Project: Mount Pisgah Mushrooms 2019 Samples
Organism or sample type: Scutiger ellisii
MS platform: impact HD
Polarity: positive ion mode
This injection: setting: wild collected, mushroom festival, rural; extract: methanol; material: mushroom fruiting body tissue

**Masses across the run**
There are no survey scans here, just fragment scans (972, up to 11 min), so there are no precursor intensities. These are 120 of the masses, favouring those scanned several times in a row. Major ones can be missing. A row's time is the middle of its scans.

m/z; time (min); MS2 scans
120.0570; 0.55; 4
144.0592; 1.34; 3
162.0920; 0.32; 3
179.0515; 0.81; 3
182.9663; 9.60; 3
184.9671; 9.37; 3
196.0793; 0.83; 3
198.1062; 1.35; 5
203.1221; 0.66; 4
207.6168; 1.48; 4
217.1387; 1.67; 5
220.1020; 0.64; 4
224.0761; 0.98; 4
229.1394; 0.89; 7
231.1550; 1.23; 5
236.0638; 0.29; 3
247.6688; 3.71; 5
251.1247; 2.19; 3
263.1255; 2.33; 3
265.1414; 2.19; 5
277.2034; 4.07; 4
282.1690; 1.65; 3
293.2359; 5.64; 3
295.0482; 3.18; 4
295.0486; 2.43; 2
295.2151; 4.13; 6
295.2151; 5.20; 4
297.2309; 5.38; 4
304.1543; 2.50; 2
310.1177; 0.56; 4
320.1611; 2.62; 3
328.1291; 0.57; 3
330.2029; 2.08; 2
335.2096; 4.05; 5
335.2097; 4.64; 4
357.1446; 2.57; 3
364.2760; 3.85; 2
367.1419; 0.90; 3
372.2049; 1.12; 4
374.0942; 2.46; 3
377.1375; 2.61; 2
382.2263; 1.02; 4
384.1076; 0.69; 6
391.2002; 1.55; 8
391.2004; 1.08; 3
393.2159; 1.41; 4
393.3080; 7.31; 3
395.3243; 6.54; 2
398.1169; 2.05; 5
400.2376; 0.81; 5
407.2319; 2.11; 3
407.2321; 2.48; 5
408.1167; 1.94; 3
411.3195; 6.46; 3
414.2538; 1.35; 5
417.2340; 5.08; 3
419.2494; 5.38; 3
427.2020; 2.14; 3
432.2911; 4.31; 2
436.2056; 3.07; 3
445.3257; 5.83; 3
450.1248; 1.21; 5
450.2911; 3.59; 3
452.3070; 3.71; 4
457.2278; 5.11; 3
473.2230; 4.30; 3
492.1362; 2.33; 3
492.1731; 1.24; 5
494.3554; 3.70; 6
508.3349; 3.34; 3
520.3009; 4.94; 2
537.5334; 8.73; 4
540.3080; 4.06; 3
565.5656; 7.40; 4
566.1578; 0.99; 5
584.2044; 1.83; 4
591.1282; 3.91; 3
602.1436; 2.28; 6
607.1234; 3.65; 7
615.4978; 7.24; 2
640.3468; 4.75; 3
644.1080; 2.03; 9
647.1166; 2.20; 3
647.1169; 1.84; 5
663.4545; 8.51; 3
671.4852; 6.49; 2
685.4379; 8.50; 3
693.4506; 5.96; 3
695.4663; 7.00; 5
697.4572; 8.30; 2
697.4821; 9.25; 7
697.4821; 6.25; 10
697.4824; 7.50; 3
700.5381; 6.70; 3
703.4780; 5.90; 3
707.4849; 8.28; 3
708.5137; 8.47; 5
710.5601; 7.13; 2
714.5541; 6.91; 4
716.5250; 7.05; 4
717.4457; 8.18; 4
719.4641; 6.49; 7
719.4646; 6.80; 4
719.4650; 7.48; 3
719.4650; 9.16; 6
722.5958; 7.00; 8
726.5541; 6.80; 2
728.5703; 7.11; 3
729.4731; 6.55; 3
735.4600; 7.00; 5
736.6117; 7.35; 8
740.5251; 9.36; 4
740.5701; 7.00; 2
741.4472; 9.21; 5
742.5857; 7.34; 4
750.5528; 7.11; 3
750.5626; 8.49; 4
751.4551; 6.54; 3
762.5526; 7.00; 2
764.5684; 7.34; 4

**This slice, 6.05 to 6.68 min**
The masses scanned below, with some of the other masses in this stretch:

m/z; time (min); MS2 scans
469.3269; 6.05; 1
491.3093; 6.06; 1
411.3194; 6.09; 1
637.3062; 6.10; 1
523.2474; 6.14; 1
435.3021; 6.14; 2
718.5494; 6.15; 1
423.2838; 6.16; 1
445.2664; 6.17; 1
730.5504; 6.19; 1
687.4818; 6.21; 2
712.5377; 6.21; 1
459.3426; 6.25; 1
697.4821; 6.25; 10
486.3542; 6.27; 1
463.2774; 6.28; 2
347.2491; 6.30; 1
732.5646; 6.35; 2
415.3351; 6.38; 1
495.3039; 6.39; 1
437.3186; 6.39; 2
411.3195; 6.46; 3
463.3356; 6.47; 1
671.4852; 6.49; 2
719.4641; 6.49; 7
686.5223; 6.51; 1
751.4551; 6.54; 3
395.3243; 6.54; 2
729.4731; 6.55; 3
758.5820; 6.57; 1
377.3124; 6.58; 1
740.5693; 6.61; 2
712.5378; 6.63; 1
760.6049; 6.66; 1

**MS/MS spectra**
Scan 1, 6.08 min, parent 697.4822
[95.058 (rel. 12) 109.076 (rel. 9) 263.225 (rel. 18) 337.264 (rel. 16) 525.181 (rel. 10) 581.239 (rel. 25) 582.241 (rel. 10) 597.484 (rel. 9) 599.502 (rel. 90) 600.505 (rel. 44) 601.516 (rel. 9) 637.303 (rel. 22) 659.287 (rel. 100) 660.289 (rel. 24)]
The ion is C39H70O8P+. Some main peaks are unassigned, so the spectrum may be mixed.

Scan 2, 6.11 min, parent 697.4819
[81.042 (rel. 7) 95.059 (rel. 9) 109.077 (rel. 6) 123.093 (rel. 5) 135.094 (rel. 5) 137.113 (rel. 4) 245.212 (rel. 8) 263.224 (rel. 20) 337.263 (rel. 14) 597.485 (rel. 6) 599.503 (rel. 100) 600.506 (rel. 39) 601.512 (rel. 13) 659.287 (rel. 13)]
Likely formula C39H69O8P ([M+H]+, ion C39H70O8P+).
Peaks:
  245.212 = C14H29O3+
  597.485 = C39H65O4+
  599.503 = C39H67O4+

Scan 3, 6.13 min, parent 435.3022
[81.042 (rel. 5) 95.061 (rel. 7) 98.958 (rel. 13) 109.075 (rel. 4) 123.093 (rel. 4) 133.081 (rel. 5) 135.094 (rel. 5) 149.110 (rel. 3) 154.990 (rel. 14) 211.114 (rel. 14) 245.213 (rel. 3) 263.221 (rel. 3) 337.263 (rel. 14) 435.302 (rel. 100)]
Fragments with one fitting formula: 95.061 C5H7N2+. No formula scored well. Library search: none.

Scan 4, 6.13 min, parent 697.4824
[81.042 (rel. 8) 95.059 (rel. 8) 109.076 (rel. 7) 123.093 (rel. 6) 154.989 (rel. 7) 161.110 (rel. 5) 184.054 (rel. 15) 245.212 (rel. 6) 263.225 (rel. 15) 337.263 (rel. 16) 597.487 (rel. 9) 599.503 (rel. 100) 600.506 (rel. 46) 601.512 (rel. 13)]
Likely formula C39H69O8P ([M+H]+, ion C39H70O8P+).

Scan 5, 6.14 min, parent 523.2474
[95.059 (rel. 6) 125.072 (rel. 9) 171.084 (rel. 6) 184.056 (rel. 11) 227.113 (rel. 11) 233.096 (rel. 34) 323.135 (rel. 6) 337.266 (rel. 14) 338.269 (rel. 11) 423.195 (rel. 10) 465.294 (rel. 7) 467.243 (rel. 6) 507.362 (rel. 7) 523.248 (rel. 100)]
Fragments with one fitting formula: 125.072 C6H9N2O+. No formula scored well. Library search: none.

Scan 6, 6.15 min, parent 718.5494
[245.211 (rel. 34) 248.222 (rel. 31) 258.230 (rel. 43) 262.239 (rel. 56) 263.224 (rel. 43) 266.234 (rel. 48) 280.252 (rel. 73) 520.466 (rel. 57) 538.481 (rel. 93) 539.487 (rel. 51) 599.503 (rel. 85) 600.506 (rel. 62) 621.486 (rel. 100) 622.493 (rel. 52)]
No formula scored well. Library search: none.

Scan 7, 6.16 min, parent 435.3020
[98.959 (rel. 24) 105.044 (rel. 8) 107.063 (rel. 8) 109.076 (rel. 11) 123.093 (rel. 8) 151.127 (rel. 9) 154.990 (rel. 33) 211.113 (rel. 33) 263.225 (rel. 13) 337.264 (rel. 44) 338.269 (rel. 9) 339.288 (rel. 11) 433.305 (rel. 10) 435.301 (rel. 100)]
Fragments with one fitting formula: 109.076 C6H9N2+. No formula scored well. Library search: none.

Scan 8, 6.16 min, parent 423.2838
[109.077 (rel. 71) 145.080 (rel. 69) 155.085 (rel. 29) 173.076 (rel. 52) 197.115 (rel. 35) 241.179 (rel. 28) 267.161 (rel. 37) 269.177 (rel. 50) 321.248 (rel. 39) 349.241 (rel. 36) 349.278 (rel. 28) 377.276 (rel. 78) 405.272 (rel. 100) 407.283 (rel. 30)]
Neutral losses: H2O to 405.272, CH2O2 to 377.276. Fragments with one fitting formula: 155.085 C12H11+, 109.077 C6H9N2+. No formula scored well. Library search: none.

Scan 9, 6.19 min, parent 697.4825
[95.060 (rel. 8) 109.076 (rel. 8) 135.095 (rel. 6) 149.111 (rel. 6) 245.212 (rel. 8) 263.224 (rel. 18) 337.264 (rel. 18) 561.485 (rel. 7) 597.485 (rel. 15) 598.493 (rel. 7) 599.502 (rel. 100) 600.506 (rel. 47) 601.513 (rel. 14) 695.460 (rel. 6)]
Likely formula C39H69O8P ([M+H]+, ion C39H70O8P+). Likely class: Glycerophospholipids.
Peaks:
  245.212 = C14H29O3+
  561.485 = C36H65O4+
  597.485 = C39H65O4+
  599.502 = C39H67O4+

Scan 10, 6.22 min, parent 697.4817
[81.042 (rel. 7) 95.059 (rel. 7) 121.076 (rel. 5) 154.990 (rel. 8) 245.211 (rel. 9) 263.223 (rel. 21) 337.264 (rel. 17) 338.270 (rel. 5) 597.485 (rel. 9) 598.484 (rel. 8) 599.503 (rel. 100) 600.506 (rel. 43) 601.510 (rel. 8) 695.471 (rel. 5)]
Likely formula C39H69O8P ([M+H]+, ion C39H70O8P+). Likely class: Glycerophospholipids.
Peaks:
  154.990 = C6H4O3P+
  245.211 = C14H29O3+
  263.223 = C14H31O4+
  597.485 = C39H65O4+
  599.503 = C39H67O4+

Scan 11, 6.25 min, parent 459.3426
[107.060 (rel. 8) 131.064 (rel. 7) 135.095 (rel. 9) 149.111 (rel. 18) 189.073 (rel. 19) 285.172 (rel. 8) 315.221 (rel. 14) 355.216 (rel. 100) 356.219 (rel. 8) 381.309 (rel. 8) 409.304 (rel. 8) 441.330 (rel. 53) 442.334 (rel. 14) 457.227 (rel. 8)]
Neutral losses: H2O to 441.330. Fragments with one fitting formula: 107.060 C6H7N2+. No formula scored well. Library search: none.

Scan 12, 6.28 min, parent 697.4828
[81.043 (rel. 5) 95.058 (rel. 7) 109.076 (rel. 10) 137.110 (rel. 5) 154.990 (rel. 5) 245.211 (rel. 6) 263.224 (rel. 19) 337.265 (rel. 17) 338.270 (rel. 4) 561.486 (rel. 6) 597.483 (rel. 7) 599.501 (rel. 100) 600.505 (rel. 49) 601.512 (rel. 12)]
Likely formula C39H69O8P ([M+H]+, ion C39H70O8P+).
Peaks:
  154.990 = C6H4O3P+
  245.211 = C14H29O3+
  561.486 = C36H65O4+
  599.501 = C39H67O4+

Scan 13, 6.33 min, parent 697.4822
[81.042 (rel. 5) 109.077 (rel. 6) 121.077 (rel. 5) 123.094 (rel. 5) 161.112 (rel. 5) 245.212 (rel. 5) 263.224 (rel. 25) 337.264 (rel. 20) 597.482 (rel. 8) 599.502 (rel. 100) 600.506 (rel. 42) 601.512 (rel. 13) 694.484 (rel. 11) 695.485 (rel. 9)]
Likely formula C39H69O8P ([M+H]+, ion C39H70O8P+). Likely class: Glycerophospholipids.
Peaks:
  245.212 = C14H29O3+
  599.502 = C39H67O4+

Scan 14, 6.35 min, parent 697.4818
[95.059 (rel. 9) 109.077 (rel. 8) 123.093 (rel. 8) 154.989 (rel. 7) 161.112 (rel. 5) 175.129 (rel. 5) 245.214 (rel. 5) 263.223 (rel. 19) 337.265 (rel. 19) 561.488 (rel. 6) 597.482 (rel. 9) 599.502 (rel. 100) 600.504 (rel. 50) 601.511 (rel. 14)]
Likely formula C39H69O8P ([M+H]+, ion C39H70O8P+).
Peaks:
  154.989 = C6H4O3P+
  561.488 = C36H65O4+
  599.502 = C39H67O4+

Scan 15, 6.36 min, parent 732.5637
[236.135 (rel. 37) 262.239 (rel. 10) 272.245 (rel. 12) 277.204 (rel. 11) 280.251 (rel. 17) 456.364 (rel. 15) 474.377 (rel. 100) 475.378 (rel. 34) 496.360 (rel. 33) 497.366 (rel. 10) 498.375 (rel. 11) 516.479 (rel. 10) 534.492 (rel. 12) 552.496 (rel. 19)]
Probably HexCer 34:1;O4, C40H77NO10, as [M+H]+. This scan alone may not settle the call.
Peaks:
  262.239 = C14H32NO3+
  277.204 = C17H27NO2+•
  474.377 = C26H52NO6+
  552.496 = C34H66NO4+

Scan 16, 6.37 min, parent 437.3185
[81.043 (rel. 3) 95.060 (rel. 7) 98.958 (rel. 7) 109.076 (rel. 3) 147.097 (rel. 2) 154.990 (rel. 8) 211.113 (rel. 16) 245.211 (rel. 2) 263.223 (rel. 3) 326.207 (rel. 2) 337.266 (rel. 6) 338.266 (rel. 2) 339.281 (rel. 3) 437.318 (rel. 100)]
Fragments with one fitting formula: 109.076 C6H9N2+, 95.060 C5H7N2+. No formula scored well. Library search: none.

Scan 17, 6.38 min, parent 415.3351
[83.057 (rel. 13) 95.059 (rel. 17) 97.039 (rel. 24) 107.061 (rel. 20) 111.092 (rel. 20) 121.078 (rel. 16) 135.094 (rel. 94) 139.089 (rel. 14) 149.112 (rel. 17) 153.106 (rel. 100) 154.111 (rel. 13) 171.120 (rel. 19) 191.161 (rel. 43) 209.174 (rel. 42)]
Fragments with one fitting formula: 111.092 C6H11N2+. No formula scored well. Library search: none.

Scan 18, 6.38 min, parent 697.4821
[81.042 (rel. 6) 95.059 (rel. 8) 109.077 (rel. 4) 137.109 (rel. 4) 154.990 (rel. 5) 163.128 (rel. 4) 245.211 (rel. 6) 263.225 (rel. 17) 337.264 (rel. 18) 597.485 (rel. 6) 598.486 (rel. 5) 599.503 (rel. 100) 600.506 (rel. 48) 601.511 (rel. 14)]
Likely formula C39H69O8P ([M+H]+, ion C39H70O8P+). Likely class: Glycerophospholipids.
Peaks:
  154.990 = C6H4O3P+
  245.211 = C14H29O3+
  597.485 = C39H65O4+
  599.503 = C39H67O4+

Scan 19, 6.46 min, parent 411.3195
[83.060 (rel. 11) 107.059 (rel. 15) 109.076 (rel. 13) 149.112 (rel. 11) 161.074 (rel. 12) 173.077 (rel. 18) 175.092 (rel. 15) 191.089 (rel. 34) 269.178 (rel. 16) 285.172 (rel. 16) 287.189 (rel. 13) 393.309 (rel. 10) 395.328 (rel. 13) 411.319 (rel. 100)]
Neutral losses: H2O to 393.309. Fragments with one fitting formula: 109.076 C6H9N2+, 83.060 C4H7N2+. No formula scored well. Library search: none.

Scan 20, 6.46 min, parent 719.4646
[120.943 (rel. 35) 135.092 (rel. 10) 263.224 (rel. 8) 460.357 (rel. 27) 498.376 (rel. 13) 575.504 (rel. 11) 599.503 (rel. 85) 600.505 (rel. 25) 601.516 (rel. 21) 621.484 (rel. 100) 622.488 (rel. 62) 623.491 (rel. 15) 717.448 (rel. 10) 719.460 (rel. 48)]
Best ion formula, uncertain: C39H69NaO8P+.
Peaks:
  460.357 = C29H48O4+•
  599.503 = C37H68NaO4+
  621.484 = C39H66NaO4+
  719.460 = C39H69NaO8P+ precursor

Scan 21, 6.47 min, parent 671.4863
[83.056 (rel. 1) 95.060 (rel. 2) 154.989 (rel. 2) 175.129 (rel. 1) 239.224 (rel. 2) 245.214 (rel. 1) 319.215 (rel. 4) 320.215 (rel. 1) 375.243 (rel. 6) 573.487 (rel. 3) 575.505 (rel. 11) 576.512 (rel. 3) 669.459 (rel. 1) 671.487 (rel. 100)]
Best ion formula, uncertain: C39H68NaO7+. This spectrum alone may not be enough to confirm it.

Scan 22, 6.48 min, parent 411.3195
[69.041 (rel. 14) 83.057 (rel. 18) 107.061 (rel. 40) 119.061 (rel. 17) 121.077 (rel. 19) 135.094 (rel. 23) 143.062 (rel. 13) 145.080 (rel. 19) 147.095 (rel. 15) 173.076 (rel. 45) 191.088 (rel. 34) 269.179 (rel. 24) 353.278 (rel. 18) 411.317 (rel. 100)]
Fragments with one fitting formula: 119.061 C7H7N2+, 107.061 C6H7N2+. No formula scored well. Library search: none.

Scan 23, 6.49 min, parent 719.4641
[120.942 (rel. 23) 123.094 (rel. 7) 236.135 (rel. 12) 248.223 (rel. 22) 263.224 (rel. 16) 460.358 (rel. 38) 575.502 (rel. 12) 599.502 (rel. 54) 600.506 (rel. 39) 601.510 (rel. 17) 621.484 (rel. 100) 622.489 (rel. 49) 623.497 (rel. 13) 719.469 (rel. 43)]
Best ion formula, uncertain: C39H69NaO8P+.
Peaks:
  599.502 = C37H68NaO4+
  621.484 = C39H66NaO4+
  719.469 = C39H69NaO8P+ precursor

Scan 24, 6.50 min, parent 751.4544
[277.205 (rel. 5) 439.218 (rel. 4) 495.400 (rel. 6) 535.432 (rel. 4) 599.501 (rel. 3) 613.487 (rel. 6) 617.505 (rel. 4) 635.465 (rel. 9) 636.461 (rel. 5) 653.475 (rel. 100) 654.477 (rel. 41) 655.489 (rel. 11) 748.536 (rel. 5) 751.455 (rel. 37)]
Best ion formula, uncertain: C39H69NaO10P+. Another ion of the same compound would help confirm this.
Peaks:
  653.475 = C39H66NaO6+
  655.489 = C39H68NaO6+
  751.455 = C39H69NaO10P+ precursor

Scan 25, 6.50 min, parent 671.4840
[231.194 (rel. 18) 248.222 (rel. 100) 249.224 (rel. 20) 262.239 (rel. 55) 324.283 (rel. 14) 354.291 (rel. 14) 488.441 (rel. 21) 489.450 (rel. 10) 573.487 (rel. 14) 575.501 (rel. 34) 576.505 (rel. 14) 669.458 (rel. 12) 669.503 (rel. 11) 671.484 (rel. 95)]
No formula scored well. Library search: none.

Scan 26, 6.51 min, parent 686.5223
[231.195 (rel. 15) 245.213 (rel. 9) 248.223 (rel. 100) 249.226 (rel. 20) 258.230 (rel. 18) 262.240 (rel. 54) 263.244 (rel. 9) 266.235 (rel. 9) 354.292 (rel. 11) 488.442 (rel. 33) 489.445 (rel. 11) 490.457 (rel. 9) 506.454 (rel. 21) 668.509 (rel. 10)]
Probably HexCer 32:2;O3, C38H71NO9, as [M+H]+. This scan alone may not settle the call.
Peaks:
  231.195 = C13H27O3+
  248.223 = C13H30NO3+
  354.292 = C25H38O+•
  668.509 = C38H70NO8+

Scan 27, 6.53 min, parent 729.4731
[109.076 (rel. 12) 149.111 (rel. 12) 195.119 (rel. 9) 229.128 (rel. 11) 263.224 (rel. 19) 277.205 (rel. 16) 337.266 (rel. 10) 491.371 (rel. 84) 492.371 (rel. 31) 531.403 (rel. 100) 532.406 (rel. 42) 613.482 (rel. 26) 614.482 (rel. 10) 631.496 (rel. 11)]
Best ion formula, uncertain: C39H70O10P+. Another ion of the same compound would help confirm this.
Peaks:
  491.371 = C30H51O5+
  492.371 = C30H53O3P+•
  531.403 = C33H55O5+
  631.496 = C39H67O6+

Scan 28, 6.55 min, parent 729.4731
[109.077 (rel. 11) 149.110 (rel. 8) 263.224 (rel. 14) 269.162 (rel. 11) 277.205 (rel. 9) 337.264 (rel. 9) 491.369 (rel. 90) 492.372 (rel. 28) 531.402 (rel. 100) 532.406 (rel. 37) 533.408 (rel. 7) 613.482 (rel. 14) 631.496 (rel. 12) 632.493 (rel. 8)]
Neutral losses: H3PO4 to 631.496. Fragments with one fitting formula: 109.077 C6H9N2+. No formula scored well. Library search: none.

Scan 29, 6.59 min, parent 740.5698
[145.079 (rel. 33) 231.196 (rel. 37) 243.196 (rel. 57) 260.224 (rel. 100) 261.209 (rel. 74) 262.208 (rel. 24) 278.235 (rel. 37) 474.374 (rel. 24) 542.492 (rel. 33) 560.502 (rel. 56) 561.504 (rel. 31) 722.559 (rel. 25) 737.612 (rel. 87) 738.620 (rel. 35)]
Best ion formula, uncertain: C42H78NO9+.

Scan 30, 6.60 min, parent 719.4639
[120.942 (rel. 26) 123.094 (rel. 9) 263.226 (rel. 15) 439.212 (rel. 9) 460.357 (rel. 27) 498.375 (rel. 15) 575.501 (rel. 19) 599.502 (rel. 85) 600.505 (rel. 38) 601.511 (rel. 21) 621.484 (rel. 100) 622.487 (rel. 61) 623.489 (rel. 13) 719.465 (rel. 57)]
Best ion formula, uncertain: C39H69NaO8P+.
Peaks:
  460.357 = C29H48O4+•
  599.502 = C37H68NaO4+
  621.484 = C39H66NaO4+
  719.465 = C39H69NaO8P+ precursor

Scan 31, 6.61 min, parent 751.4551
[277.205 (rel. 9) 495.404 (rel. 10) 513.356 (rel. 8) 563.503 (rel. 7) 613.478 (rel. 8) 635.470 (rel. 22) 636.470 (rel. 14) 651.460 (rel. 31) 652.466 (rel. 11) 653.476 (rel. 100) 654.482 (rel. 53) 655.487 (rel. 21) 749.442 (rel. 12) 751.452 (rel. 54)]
Best ion formula, uncertain: C39H69NaO10P+. Another ion of the same compound would help confirm this.
Peaks:
  613.478 = C37H66NaO5+
  653.476 = C39H66NaO6+
  654.482 = C39H67NaO6+•
  751.452 = C39H69NaO10P+ precursor

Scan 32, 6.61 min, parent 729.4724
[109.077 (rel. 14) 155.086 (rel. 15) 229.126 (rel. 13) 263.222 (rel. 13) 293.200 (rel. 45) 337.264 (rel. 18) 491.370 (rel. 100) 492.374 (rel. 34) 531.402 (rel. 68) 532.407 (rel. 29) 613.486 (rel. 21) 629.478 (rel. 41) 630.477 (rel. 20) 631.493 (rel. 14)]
Best ion formula, uncertain: C39H70O10P+. Another ion of the same compound would help confirm this.

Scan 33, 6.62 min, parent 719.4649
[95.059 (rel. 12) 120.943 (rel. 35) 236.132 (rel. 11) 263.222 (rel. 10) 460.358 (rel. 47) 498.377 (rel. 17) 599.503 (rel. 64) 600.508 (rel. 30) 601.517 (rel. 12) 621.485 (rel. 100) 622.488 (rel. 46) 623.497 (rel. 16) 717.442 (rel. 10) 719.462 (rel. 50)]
Best ion formula, uncertain: C39H69NaO8P+.
Peaks:
  263.222 = C14H31O4+
  599.503 = C37H68NaO4+
  621.485 = C39H66NaO4+
  719.462 = C39H69NaO8P+ precursor

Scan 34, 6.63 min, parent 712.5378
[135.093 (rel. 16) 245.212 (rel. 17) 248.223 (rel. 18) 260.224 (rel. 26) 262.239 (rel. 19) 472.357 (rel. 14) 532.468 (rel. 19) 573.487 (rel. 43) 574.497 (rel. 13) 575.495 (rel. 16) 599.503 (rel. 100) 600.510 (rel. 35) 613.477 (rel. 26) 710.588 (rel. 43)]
Probably HexCer 34:3;O3, C40H73NO9, as [M+H]+. This scan alone may not settle the call.
Peaks:
  245.212 = C14H29O3+
  248.223 = C13H30NO3+
  573.487 = C37H65O4+
  574.497 = C37H66O4+•
  599.503 = C39H67O4+
  600.510 = C39H68O4+•

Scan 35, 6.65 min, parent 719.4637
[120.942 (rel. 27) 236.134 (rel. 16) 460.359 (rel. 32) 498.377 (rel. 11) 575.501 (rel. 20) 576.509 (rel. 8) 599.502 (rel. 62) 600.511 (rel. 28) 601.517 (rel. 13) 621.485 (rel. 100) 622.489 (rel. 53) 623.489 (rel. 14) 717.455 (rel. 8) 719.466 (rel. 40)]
Tentatively the lipid PA 36:4 (C39H69O8P, [M+Na]+).
Peaks:
  599.502 = C37H68NaO4+
  621.485 = C39H66NaO4+
  719.466 = C39H69NaO8P+ precursor

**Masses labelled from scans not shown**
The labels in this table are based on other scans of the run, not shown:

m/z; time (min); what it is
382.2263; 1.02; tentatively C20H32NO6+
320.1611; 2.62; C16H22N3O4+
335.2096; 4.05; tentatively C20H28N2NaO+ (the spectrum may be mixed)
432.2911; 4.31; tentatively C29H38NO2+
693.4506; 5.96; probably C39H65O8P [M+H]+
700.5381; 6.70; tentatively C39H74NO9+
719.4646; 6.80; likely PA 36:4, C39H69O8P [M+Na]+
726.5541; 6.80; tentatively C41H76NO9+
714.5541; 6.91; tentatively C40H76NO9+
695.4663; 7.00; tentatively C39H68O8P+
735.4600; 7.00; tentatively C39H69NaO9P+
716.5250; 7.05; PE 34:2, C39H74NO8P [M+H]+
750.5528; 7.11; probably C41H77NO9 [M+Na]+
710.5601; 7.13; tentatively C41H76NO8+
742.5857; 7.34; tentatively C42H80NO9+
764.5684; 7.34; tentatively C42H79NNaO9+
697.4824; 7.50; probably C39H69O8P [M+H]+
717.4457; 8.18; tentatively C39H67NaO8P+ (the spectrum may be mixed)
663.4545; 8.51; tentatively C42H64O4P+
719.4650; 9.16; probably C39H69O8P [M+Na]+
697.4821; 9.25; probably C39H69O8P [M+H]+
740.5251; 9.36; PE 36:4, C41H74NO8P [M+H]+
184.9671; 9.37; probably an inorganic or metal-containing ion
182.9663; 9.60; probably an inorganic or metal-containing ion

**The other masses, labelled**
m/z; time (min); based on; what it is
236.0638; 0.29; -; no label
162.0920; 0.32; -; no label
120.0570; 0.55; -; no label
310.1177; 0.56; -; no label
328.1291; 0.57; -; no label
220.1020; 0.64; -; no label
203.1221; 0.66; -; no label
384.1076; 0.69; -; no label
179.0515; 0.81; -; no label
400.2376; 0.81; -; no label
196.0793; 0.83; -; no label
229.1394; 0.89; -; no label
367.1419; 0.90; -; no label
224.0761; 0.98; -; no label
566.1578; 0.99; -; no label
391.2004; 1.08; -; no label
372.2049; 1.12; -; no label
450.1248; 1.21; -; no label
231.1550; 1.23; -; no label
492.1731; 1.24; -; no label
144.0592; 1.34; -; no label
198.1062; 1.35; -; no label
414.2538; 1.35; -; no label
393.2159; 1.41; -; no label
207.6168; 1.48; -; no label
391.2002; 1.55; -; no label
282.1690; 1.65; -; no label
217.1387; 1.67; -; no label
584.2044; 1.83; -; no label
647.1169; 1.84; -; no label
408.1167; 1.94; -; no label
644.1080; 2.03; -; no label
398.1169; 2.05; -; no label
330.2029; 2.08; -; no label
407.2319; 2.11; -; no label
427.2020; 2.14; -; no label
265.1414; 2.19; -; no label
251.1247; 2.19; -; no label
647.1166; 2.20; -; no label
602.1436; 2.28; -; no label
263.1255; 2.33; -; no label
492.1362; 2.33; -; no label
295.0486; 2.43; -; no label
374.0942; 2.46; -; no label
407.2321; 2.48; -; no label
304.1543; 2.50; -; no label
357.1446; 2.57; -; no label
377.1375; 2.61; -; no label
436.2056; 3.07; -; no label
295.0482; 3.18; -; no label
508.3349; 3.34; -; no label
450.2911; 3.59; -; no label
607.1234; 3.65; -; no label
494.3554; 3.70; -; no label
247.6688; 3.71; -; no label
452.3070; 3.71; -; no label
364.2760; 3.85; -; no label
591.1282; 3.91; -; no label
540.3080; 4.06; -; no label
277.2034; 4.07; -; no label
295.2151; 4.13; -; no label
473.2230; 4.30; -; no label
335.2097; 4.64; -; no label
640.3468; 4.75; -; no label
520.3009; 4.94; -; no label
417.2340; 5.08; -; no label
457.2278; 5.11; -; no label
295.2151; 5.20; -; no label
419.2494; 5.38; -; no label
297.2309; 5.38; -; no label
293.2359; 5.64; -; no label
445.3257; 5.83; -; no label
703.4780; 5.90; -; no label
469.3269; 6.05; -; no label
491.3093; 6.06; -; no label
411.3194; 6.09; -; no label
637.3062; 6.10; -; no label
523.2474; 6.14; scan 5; no label
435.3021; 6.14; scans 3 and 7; no label
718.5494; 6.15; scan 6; no label
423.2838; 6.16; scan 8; no label
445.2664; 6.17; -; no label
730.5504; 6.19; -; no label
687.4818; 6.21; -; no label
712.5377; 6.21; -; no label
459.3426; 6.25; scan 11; no label
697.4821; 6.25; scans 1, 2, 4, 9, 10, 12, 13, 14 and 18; probably C39H69O8P [M+H]+
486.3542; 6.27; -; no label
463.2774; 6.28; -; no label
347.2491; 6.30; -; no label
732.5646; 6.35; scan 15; likely HexCer 34:1;O4, C40H77NO10 [M+H]+
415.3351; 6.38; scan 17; no label
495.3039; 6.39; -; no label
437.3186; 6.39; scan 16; no label
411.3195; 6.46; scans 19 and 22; no label
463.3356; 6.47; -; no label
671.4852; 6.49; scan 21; tentatively C39H68NaO7+
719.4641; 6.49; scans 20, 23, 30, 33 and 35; tentatively PA 36:4, C39H69O8P [M+Na]+
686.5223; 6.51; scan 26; likely HexCer 32:2;O3, C38H71NO9 [M+H]+
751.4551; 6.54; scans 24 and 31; tentatively C39H69NaO10P+
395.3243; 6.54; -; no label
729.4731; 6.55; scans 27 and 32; tentatively C39H70O10P+
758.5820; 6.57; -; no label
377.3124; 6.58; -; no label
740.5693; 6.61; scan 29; tentatively C42H78NO9+
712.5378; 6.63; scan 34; likely HexCer 34:3;O3, C40H73NO9 [M+H]+
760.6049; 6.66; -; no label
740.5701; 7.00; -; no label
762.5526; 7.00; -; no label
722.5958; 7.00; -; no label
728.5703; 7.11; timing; probably [M+H]+ of the molecule that gives 750.5528 (C41H77NO9)
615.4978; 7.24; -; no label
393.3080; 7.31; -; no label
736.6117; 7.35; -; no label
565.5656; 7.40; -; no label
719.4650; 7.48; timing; probably [M+Na]+ of the molecule that gives 697.4824 (C39H69O8P)
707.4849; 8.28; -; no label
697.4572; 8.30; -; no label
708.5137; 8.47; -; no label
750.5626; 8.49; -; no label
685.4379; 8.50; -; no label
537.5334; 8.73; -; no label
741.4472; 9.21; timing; probably [M+2Na-H]+ of the molecule that gives 697.4821 (C39H69O8P)

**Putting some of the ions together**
- At 7.11 min, 2 masses probably come from one molecule, C41H77NO9: 750.5528 [M+Na]+ and 728.5703 [M+H]+.
- At 7.50 min, 2 masses probably come from one molecule, C39H69O8P: 697.4824 [M+H]+ and 719.4650 [M+Na]+.
- At 9.25 min, 2 masses probably come from one molecule, C39H69O8P: 697.4821 [M+H]+ and 741.4472 [M+2Na-H]+.